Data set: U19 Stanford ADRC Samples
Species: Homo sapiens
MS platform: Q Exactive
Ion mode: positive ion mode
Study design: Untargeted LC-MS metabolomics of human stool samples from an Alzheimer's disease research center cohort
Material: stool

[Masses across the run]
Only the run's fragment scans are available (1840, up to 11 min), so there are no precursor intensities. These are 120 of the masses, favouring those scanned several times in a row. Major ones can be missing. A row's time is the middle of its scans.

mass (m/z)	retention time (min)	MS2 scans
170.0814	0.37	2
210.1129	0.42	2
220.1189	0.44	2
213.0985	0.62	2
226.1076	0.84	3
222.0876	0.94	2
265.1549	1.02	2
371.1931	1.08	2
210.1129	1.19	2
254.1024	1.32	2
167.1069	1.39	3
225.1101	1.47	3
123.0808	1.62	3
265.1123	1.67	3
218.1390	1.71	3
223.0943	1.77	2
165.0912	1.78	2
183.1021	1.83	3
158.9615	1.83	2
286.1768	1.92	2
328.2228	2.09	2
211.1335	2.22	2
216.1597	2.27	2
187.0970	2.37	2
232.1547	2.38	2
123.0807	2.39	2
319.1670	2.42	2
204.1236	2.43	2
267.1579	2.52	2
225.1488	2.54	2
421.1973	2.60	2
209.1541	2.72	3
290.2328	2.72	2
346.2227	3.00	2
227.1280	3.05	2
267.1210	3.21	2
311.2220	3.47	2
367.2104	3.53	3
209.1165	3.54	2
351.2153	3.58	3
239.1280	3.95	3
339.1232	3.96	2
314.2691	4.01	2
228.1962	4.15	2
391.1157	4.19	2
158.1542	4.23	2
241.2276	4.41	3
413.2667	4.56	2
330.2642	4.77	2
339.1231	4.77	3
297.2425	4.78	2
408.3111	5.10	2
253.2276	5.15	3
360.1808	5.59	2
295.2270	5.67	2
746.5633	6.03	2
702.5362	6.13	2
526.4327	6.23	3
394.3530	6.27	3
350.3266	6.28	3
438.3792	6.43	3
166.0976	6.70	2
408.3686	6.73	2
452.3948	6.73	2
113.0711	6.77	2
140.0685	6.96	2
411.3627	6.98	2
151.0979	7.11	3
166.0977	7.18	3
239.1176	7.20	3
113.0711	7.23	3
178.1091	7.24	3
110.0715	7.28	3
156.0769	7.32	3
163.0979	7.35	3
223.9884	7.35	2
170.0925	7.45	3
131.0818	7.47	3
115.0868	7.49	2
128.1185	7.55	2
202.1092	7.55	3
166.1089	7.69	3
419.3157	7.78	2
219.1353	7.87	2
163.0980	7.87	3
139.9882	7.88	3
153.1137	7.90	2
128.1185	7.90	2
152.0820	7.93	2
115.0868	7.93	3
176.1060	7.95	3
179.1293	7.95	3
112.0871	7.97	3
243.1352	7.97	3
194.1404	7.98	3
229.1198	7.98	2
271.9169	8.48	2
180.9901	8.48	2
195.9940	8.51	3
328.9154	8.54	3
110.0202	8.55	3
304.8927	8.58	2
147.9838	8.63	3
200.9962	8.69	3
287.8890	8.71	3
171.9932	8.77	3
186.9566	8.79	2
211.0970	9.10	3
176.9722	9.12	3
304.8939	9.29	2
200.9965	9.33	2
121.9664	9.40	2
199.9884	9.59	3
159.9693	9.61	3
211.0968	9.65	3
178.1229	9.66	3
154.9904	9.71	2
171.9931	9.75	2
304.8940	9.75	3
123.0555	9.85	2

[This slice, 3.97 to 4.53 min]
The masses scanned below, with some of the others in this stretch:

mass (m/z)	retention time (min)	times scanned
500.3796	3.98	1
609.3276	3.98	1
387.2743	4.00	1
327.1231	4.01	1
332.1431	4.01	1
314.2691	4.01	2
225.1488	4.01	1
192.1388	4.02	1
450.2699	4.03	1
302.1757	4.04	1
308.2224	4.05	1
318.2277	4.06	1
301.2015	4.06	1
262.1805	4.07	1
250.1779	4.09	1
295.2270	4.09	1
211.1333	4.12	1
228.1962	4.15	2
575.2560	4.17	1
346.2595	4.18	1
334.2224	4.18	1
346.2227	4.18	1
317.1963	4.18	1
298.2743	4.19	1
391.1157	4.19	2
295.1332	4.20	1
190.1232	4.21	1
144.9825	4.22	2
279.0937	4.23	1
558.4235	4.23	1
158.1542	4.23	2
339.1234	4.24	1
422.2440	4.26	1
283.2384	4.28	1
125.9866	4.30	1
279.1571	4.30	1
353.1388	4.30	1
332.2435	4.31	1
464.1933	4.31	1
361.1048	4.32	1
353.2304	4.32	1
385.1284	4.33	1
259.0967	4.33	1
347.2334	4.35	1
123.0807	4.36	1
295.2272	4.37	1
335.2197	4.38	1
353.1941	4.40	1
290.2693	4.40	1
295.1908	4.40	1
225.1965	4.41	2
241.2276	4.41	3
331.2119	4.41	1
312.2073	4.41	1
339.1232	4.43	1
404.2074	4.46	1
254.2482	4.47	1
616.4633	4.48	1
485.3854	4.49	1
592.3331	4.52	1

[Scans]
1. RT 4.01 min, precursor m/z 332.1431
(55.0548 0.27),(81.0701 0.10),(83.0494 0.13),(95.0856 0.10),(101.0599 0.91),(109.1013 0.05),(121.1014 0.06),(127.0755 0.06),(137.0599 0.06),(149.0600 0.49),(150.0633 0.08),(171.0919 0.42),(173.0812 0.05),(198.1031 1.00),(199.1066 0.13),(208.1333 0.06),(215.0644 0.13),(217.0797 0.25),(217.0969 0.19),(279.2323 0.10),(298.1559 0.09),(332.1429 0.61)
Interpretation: Tentative formulas, best first: C17H22N3O2S+, score 0.77. The first would be C17H21N3O2S as [M+H]+. Under C17H22N3O2S+: assigned product ions: 298.1559 C17H20N3O2+, 217.0969 C12H13N2O2+, 217.0797 C12H13N2S+, 215.0644 C12H11N2S+, 208.1333 C12H18NO2+, 198.1031 C12H12N3+, 171.0919 C11H11N2+, 149.0600 C9H9O2+, 137.0599 C8H9O2+, 127.0755 C7H11O2+, 121.1014 C9H13+, 109.1013 C8H13+, 101.0599 C5H9O2+, 95.0856 C7H11+, 83.0494 C5H7O+, 81.0701 C6H9+, 55.0548 C4H7+.

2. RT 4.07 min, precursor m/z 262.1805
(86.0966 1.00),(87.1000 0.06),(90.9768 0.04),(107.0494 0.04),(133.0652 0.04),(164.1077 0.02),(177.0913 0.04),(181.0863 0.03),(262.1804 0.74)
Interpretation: Likely formula C16H23NO2 ([M+H]+, ion C16H24NO2+). (p = 0.86).
Assigned peaks: 86.0966 C5H12N+ | 262.1804 precursor
Ranked candidates for C16H23NO2 [M+H]+: O=C(CCCCc1ccc(O)cc1)N1CCCCC1 (in silico) 0.20 | something else 0.80

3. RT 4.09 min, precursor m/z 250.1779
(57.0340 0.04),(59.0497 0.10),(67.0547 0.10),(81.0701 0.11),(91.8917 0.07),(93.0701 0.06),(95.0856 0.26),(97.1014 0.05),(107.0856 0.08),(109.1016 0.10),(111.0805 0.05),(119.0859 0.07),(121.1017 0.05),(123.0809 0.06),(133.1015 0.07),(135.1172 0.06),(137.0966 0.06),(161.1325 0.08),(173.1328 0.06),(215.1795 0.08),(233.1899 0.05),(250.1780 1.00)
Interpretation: [M+Na]+ of C13H25NO2; a weak lead is 13-aminotridec-8-enoic acid, NCCCCC=CCCCCCCC(=O)O or something close to it. This ion alone may not settle the call. (p = 0.60).
Assigned peaks: 57.0340 C3H5O+ | 59.0497 C3H7O+ | 67.0547 C5H7+ | 81.0701 C6H9+ | 93.0701 C7H9+ | 95.0856 C7H11+ | 97.1014 C7H13+ | 107.0856 C8H11+ | 109.1016 C8H13+ | 111.0805 C7H11O+ | 119.0859 C9H11+ | 121.1017 C9H13+ | 123.0809 C8H11O+ | 133.1015 C10H13+ | 135.1172 C10H15+ | 137.0966 C9H13O+ | 161.1325 C12H17+ | 173.1328 C13H17+ | 250.1780 precursor

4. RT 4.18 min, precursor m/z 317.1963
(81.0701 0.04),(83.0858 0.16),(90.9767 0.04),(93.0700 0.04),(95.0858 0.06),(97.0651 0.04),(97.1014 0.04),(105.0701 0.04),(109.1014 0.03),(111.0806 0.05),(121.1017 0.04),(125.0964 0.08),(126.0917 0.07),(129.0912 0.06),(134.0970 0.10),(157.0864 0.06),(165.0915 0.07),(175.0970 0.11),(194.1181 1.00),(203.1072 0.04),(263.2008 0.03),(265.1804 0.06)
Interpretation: The ion is C16H29O6+. This ion alone may not settle the call. Some main peaks are unassigned, so the spectrum may be mixed.

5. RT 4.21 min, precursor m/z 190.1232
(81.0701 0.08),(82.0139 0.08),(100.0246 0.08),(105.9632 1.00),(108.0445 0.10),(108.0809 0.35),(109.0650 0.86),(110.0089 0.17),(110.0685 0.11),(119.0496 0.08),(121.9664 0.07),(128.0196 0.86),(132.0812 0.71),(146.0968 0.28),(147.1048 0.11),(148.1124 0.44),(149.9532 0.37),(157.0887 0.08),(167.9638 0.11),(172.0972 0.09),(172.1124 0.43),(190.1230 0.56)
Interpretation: Likely formula C12H15NO ([M+H]+, ion C12H16NO+). (p = 0.80).
Assigned peaks: 81.0701 C6H9+ | 108.0445 C6H6NO+ (C6H10 lost) | 108.0809 C7H10N+ (C5H6O lost) | 109.0650 C7H9O+ (C5H7N lost) | 119.0496 C8H7O+ (C4H9N lost) | 132.0812 C9H10N+ (C3H6O lost) | 146.0968 C10H12N+ (C2H4O lost) | 147.1048 C10H13N+• | 148.1124 C10H14N+ (C2H2O lost) | 172.1124 C12H14N+ (H2O lost) | 190.1230 precursor
Ranked candidates for C12H15NO [M+H]+: 4-(4-methylanilino)pent-3-en-2-one, CC(=O)C=C(C)Nc1ccc(C)cc1 0.07 | 4-(3-methylanilino)pent-3-en-2-one, CC(=O)C=C(C)Nc1cccc(C)c1 0.03 | something else 0.90

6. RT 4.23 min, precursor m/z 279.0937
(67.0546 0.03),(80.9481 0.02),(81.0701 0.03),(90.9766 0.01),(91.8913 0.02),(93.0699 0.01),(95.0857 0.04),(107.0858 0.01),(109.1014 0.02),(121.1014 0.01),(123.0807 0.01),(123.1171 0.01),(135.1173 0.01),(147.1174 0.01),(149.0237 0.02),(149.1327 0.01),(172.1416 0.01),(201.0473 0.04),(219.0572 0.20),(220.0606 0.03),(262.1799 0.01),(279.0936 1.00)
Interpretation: Tentative composition C18H16OP+.

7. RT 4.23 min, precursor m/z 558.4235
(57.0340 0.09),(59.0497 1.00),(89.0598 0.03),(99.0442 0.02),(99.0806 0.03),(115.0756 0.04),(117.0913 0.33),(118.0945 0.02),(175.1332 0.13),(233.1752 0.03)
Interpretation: Likely PPG (9), CC(O)COC(C)COC(C)COC(C)COC(C)COC(C)COC(C)COC(C)COC(C)CO (C27H56O10, [M+NH4]+). (p = 0.89). Class: Organooxygen compounds.
Assigned peaks: 57.0340 C3H5O+ | 59.0497 C3H7O+ | 115.0756 C6H11O2+ | 117.0913 C6H13O2+ | 175.1332 C9H19O3+
Ranked candidates for C27H56O10 [M+NH4]+: PPG (9), CC(O)COC(C)COC(C)COC(C)COC(C)COC(C)COC(C)COC(C)COC(C)CO 0.89 | something else 0.11

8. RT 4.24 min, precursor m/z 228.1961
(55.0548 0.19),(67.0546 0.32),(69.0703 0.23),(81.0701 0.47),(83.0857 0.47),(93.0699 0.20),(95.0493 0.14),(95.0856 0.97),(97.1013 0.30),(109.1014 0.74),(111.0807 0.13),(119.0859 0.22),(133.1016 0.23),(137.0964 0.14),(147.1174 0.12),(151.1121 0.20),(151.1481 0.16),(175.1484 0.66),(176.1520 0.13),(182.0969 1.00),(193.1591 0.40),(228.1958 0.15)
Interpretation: Appears at about the same time as scan 3, and together they fit one molecule, C13H25NO2, as [M+Na]+ there and [M+H]+ here. The ion is then C13H26NO2+.
Assigned peaks: 55.0548 C4H7+ | 67.0546 C5H7+ | 69.0703 C5H9+ | 81.0701 C6H9+ | 83.0857 C6H11+ | 93.0699 C7H9+ | 95.0493 C6H7O+ | 95.0856 C7H11+ | 97.1013 C7H13+ | 109.1014 C8H13+ | 111.0807 C7H11O+ | 119.0859 C9H11+ | 133.1016 C10H13+ | 147.1174 C11H15+ | 151.1121 C10H15O+ | 151.1481 C11H19+ (C2H7NO2 lost) | 175.1484 C13H19+ (2 H2O + NH3 lost) | 193.1591 C13H21O+ (H2O + NH3 lost) | 228.1958 precursor

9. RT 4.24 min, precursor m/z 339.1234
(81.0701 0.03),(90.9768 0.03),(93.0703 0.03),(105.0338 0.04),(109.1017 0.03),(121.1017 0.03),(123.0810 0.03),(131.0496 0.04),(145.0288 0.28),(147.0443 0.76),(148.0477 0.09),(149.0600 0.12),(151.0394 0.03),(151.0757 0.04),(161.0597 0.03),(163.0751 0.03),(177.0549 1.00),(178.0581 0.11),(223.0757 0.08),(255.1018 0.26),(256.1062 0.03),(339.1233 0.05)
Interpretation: Level 3: C20H18O5 | [M+H]+ | Demethoxycurcumin or isomer | COc1cc(C=CC(=O)CC(=O)C=Cc2ccc(O)cc2)ccc1O.
Assigned peaks: 131.0496 C9H7O+ | 145.0288 C9H5O2+ | 147.0443 C9H7O2+ | 149.0600 C9H9O2+ | 151.0394 C8H7O3+ | 151.0757 C9H11O2+ | 161.0597 C10H9O2+ | 177.0549 C10H9O3+ | 223.0757 C15H11O2+ | 255.1018 C16H15O3+ (C4H4O2 lost) | 339.1233 precursor

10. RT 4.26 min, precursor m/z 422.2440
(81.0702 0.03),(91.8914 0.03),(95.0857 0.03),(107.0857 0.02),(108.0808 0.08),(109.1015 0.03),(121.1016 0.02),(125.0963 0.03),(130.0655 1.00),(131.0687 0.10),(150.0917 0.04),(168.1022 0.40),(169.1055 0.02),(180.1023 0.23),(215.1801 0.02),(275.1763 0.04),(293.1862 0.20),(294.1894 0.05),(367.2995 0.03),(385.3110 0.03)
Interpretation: Likely formula C25H31N3O3 ([M+H]+, ion C25H32N3O3+). (p = 0.88).
Assigned peaks: 108.0808 C7H10N+ | 130.0655 C9H8N+ | 150.0917 C9H12NO+ | 168.1022 C9H14NO2+ | 180.1023 C10H14NO2+ | 293.1862 C16H25N2O3+

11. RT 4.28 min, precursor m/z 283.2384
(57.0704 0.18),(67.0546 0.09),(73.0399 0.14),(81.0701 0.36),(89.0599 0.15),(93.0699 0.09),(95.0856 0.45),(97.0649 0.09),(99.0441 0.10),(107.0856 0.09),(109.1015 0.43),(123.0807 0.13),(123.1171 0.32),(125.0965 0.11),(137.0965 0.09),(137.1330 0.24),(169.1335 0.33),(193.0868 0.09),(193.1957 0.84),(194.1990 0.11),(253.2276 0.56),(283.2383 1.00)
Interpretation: Likely formula C16H30N2O2 ([M+H]+, ion C16H31N2O2+). (p = 0.83).
Assigned peaks: 57.0704 C4H9+ | 67.0546 C5H7+ | 73.0399 C2H5N2O+ | 81.0701 C6H9+ | 93.0699 C7H9+ | 95.0856 C7H11+ | 97.0649 C6H9O+ | 99.0441 C5H7O2+ | 107.0856 C8H11+ | 109.1015 C8H13+ | 123.0807 C8H11O+ | 123.1171 C9H15+ | 125.0965 C8H13O+ | 137.0965 C9H13O+ | 137.1330 C10H17+ | 169.1335 C9H17N2O+ | 193.1957 C14H25+ (C2H6N2O2 lost) | 253.2276 C15H29N2O+ (CH2O lost) | 283.2383 precursor

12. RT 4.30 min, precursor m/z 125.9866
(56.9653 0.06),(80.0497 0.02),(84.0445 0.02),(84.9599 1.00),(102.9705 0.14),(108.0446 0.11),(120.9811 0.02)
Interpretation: Likely calcium adduct ion: CaC3H4NO2+. (p = 0.65)

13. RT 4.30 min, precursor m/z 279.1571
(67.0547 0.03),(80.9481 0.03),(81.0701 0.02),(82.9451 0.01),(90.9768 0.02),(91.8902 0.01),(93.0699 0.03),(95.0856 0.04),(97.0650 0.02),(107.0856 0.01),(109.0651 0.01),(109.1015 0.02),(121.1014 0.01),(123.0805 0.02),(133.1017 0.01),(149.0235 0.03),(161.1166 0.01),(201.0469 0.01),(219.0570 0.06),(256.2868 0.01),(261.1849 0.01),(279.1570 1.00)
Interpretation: The ion is C14H24NaO4+. This ion alone may not settle the call. (p = 0.92).
Assigned peaks: 67.0547 C5H7+ | 81.0701 C6H9+ | 93.0699 C7H9+ | 95.0856 C7H11+ | 97.0650 C6H9O+ | 107.0856 C8H11+ | 109.0651 C7H9O+ | 109.1015 C8H13+ | 121.1014 C9H13+ | 123.0805 C8H11O+ | 133.1017 C10H13+ | 161.1166 C8H17O3+ | 279.1570 precursor

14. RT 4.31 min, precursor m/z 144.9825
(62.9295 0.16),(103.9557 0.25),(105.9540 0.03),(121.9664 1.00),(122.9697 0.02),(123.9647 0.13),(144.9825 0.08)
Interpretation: Reads as inorganic or metal-containing ion. (p = 0.80)

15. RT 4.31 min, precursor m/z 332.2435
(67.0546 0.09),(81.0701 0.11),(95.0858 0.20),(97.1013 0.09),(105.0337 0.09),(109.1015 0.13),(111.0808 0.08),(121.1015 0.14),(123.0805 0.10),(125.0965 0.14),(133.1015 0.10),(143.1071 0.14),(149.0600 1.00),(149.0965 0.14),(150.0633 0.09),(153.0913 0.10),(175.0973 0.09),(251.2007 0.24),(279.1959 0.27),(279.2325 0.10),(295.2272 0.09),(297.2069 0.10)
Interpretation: [M+NH4]+ of C17H30O5; a weak lead is 5-oxoheptadecanedioic acid, O=C(O)CCCCCCCCCCCC(=O)CCCC(=O)O or something close to it. (p = 0.51).
Assigned peaks: 67.0546 C5H7+ | 81.0701 C6H9+ | 95.0858 C7H11+ | 97.1013 C7H13+ | 105.0337 C7H5O+ | 109.1015 C8H13+ | 111.0808 C7H11O+ | 121.1015 C9H13+ | 123.0805 C8H11O+ | 125.0965 C8H13O+ | 133.1015 C10H13+ | 143.1071 C8H15O2+ | 149.0600 C9H9O2+ | 149.0965 C10H13O+ | 153.0913 C9H13O2+ | 175.0973 C8H15O4+ | 251.2007 C16H27O2+ | 279.1959 C17H27O3+ (2 H2O + NH3 lost) | 297.2069 C17H29O4+ (H2O + NH3 lost)

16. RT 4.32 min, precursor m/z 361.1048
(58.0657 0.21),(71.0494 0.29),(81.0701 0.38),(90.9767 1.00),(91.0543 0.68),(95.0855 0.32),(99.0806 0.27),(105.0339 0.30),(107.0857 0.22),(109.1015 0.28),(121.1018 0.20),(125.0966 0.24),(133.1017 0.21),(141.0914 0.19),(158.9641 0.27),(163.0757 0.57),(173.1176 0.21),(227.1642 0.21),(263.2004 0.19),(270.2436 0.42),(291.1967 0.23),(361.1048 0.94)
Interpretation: Comes out with scan 9, and together they fit one molecule, C20H18O5, as [M+H]+ there and [M+Na]+ here. That would make the ion C20H18NaO5+.
Assigned peaks: 71.0494 C4H7O+ | 81.0701 C6H9+ | 91.0543 C7H7+ | 95.0855 C7H11+ | 99.0806 C6H11O+ | 105.0339 C7H5O+ | 107.0857 C8H11+ | 109.1015 C8H13+ | 121.1018 C9H13+ | 125.0966 C8H13O+ | 133.1017 C10H13+ | 141.0914 C8H13O2+ | 163.0757 C10H11O2+ | 361.1048 precursor

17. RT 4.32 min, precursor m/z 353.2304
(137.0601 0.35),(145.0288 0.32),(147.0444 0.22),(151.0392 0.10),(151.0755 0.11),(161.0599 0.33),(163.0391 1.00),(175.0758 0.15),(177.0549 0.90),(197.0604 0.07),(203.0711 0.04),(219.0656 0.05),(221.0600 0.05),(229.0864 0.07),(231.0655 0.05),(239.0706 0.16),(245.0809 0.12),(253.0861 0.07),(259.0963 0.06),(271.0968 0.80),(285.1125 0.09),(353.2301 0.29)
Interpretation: Tentative composition C18H34NaO5+. A better scan would help confirm this.

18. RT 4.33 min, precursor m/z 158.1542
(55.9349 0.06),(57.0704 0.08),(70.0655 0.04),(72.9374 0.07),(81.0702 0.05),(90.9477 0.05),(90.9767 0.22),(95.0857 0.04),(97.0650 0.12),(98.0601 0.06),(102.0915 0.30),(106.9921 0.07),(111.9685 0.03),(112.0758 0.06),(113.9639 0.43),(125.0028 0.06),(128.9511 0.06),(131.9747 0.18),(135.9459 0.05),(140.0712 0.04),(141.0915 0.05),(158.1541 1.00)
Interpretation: The ion is C9H20NO+. A better scan would help confirm this.

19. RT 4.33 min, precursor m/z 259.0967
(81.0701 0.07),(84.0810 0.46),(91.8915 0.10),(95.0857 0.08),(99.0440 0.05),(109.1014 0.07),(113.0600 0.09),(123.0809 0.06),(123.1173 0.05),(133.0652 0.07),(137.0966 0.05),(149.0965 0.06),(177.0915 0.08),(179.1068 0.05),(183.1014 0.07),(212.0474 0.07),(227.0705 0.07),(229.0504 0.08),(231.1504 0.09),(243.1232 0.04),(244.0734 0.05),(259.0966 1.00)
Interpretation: Mass differences fit CH4O to 227.0705. Fragments with one fitting formula: 149.0965 C10H13O+, 137.0966 C9H13O+, 123.0809 C8H11O+, 113.0600 C6H9O2+, 99.0440 C5H7O2+, 95.0857 C7H11+, 84.0810 C5H10N+, 81.0701 C6H9+. Often a marker: 84.0810 (lysine or pipecolate immonium); isomers are possible.

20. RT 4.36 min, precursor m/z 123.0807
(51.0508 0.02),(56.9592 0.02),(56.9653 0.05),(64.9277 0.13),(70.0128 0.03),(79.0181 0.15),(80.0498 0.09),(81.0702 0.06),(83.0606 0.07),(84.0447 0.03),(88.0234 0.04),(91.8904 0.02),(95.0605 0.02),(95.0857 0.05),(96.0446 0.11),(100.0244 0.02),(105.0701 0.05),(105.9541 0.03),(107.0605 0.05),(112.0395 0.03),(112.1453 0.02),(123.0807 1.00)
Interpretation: Likely formula C8H10O ([M+H]+, ion C8H11O+).

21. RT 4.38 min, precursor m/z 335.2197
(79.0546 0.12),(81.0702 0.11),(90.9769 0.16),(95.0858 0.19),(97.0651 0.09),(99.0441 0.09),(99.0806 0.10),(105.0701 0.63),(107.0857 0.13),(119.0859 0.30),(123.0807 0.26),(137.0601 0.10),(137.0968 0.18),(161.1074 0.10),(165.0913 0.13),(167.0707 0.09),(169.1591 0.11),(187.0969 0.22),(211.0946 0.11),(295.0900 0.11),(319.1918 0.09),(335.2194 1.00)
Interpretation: Tentative composition C18H32NaO4+. A better scan would help confirm this. (p = 0.77).
Assigned peaks: 79.0546 C6H7+ | 81.0702 C6H9+ | 95.0858 C7H11+ | 97.0651 C6H9O+ | 99.0441 C5H7O2+ | 99.0806 C6H11O+ | 105.0701 C8H9+ | 107.0857 C8H11+ | 119.0859 C9H11+ | 123.0807 C8H11O+ | 137.0601 C8H9O2+ | 137.0968 C9H13O+ | 165.0913 C10H13O2+ | 167.0707 C9H11O3+ | 169.1591 C11H21O+ | 187.0969 C9H15O4+ | 211.0946 C9H16NaO4+ | 335.2194 precursor

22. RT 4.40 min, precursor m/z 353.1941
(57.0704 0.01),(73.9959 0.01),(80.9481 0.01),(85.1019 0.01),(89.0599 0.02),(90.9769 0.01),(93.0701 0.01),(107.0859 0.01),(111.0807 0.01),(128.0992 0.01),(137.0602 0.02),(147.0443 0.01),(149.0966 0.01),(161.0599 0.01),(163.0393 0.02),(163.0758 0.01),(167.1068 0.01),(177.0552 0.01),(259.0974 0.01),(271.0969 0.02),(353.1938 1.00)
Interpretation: Tentative composition C17H30NaO6+. This ion alone may not settle the call. (p = 0.73).
Assigned peaks: 57.0704 C4H9+ | 85.1019 C6H13+ | 89.0599 C4H9O2+ | 93.0701 C7H9+ | 107.0859 C8H11+ | 111.0807 C7H11O+ | 137.0602 C8H9O2+ | 147.0443 C9H7O2+ | 149.0966 C10H13O+ | 161.0599 C10H9O2+ | 163.0393 C9H7O3+ | 163.0758 C10H11O2+ | 167.1068 C10H15O2+ | 177.0552 C10H9O3+ | 353.1938 precursor

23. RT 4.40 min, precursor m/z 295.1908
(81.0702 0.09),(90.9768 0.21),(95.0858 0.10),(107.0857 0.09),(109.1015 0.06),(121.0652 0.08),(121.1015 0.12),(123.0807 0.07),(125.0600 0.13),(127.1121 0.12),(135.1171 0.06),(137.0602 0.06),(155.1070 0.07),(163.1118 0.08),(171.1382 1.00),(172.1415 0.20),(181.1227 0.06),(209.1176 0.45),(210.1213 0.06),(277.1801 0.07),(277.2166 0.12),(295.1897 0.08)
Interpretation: Likely formula C17H26O4 ([M+H]+, ion C17H27O4+). (p = 0.79).
Assigned peaks: 81.0702 C6H9+ | 95.0858 C7H11+ | 107.0857 C8H11+ | 109.1015 C8H13+ | 121.0652 C8H9O+ | 121.1015 C9H13+ | 123.0807 C8H11O+ | 125.0600 C7H9O2+ | 127.1121 C8H15O+ | 135.1171 C10H15+ | 137.0602 C8H9O2+ | 155.1070 C9H15O2+ | 163.1118 C11H15O+ | 171.1382 C10H19O2+ | 181.1227 C11H17O2+ | 209.1176 C12H17O3+ (C5H10O lost) | 277.1801 C17H25O3+ (H2O lost) | 295.1897 precursor

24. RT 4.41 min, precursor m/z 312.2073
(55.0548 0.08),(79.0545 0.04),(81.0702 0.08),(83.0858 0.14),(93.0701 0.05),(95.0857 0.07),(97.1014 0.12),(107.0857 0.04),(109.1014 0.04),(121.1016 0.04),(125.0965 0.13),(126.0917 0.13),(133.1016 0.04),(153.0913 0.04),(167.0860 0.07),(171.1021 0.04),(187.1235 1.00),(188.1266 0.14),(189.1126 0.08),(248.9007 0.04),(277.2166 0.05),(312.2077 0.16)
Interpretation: Tentative composition C19H26N3O+. (p = 0.63).
Assigned peaks: 55.0548 C4H7+ | 81.0702 C6H9+ | 83.0858 C6H11+ | 93.0701 C7H9+ | 95.0857 C7H11+ | 97.1014 C7H13+ | 109.1014 C8H13+ | 125.0965 C8H13O+ | 126.0917 C7H12NO+ | 167.0860 C13H11+ | 187.1235 C12H15N2+ | 312.2077 precursor

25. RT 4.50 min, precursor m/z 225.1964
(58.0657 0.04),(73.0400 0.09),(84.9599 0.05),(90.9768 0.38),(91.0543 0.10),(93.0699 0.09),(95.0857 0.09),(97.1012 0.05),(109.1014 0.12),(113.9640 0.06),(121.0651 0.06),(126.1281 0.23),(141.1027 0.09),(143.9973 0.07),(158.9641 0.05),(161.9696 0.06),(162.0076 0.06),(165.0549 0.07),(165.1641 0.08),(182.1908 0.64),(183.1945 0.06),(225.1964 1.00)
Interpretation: Tentative composition C13H25N2O+. This spectrum alone may not be enough to confirm it. (p = 0.79).
Assigned peaks: 58.0657 C3H8N+ | 73.0400 C2H5N2O+ | 91.0543 C7H7+ | 93.0699 C7H9+ | 95.0857 C7H11+ | 97.1012 C7H13+ | 109.1014 C8H13+ | 121.0651 C8H9O+ | 126.1281 C8H16N+ (C5H9NO lost) | 141.1027 C7H13N2O+ (C6H12 lost) | 165.1641 C12H21+ (CH4N2O lost) | 182.1908 C12H24N+ (HNCO lost) | 225.1964 precursor

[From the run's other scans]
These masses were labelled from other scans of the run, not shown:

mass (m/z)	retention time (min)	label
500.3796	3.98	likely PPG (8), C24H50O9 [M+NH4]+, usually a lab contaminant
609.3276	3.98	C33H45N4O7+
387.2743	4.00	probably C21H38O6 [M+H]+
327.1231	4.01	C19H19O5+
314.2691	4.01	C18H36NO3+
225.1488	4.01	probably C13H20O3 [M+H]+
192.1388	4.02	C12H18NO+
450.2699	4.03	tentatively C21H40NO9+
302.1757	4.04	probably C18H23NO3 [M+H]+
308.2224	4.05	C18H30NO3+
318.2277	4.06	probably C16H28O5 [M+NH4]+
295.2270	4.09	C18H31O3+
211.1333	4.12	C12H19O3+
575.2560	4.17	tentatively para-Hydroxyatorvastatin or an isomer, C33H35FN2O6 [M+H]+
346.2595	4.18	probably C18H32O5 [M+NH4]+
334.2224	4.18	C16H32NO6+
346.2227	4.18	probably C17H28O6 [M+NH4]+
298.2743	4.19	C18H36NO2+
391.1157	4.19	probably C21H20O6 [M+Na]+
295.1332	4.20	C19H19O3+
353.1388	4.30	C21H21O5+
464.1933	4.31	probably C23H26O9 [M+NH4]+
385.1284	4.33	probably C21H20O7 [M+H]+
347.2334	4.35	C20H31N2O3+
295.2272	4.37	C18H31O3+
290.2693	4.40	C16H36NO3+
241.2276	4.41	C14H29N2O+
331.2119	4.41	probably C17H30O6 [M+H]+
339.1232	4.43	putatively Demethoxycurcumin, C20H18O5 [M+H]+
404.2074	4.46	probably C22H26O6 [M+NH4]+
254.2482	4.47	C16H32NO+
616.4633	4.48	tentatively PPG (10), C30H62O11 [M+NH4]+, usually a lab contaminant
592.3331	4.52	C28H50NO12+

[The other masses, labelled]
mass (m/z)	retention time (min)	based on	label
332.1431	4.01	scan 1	unassigned
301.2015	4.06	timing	probably [M+H]+ of the molecule that gives 318.2277 (C16H28O5)
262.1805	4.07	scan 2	probably C16H23NO2 [M+H]+
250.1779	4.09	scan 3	tentatively 13-aminotridec-8-enoic acid or an isomer, C13H25NO2 [M+Na]+
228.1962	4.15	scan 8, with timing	probably [M+H]+ of the molecule that gives 250.1779 (tentatively 13-aminotridec-8-enoic acid or an isomer)
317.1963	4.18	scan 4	probably C16H29O6+ (the spectrum may be mixed)
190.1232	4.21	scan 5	probably C12H15NO [M+H]+
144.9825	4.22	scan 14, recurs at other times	probably an inorganic or metal-containing ion (perhaps background, or a peak's tail)
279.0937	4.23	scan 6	tentatively C18H16OP+
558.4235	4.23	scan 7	likely PPG (9), C27H56O10 [M+NH4]+, usually a lab contaminant
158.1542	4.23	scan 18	probably C9H20NO+
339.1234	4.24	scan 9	tentatively Demethoxycurcumin or an isomer, C20H18O5 [M+H]+
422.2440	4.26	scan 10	probably C25H31N3O3 [M+H]+
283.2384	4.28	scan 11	probably C16H30N2O2 [M+H]+
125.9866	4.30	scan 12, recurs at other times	probably a calcium adduct ion (perhaps background, or a peak's tail)
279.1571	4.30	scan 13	probably C14H24NaO4+
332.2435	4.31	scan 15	tentatively 5-oxoheptadecanedioic acid or an isomer, C17H30O5 [M+NH4]+
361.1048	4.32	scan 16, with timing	probably [M+Na]+ of the molecule that gives 339.1234 (tentatively Demethoxycurcumin or an isomer)
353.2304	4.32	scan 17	tentatively C18H34NaO5+
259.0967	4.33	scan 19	unassigned
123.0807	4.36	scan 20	probably C8H10O [M+H]+
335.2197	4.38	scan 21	tentatively C18H32NaO4+
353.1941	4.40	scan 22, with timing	probably [M+Na]+ of the molecule that gives 331.2119 (C17H30O6)
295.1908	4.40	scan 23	probably C17H26O4 [M+H]+
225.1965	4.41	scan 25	tentatively C13H25N2O+
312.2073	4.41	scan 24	tentatively C19H26N3O+
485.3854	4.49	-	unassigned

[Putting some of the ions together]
- At 4.06 min, 2 masses probably come from one molecule, C16H28O5: 318.2277 [M+NH4]+ and 301.2015 [M+H]+.
- At 4.09 min, 2 masses probably come from one molecule, tentatively 13-aminotridec-8-enoic acid or an isomer (C13H25NO2): 250.1779 [M+Na]+ and 228.1962 [M+H]+.
- At 4.24 min, 2 masses probably come from one molecule, tentatively Demethoxycurcumin or an isomer (C20H18O5): 339.1234 [M+H]+ and 361.1048 [M+Na]+.
- At 4.41 min, 2 masses probably come from one molecule, C17H30O6: 331.2119 [M+H]+ and 353.1941 [M+Na]+.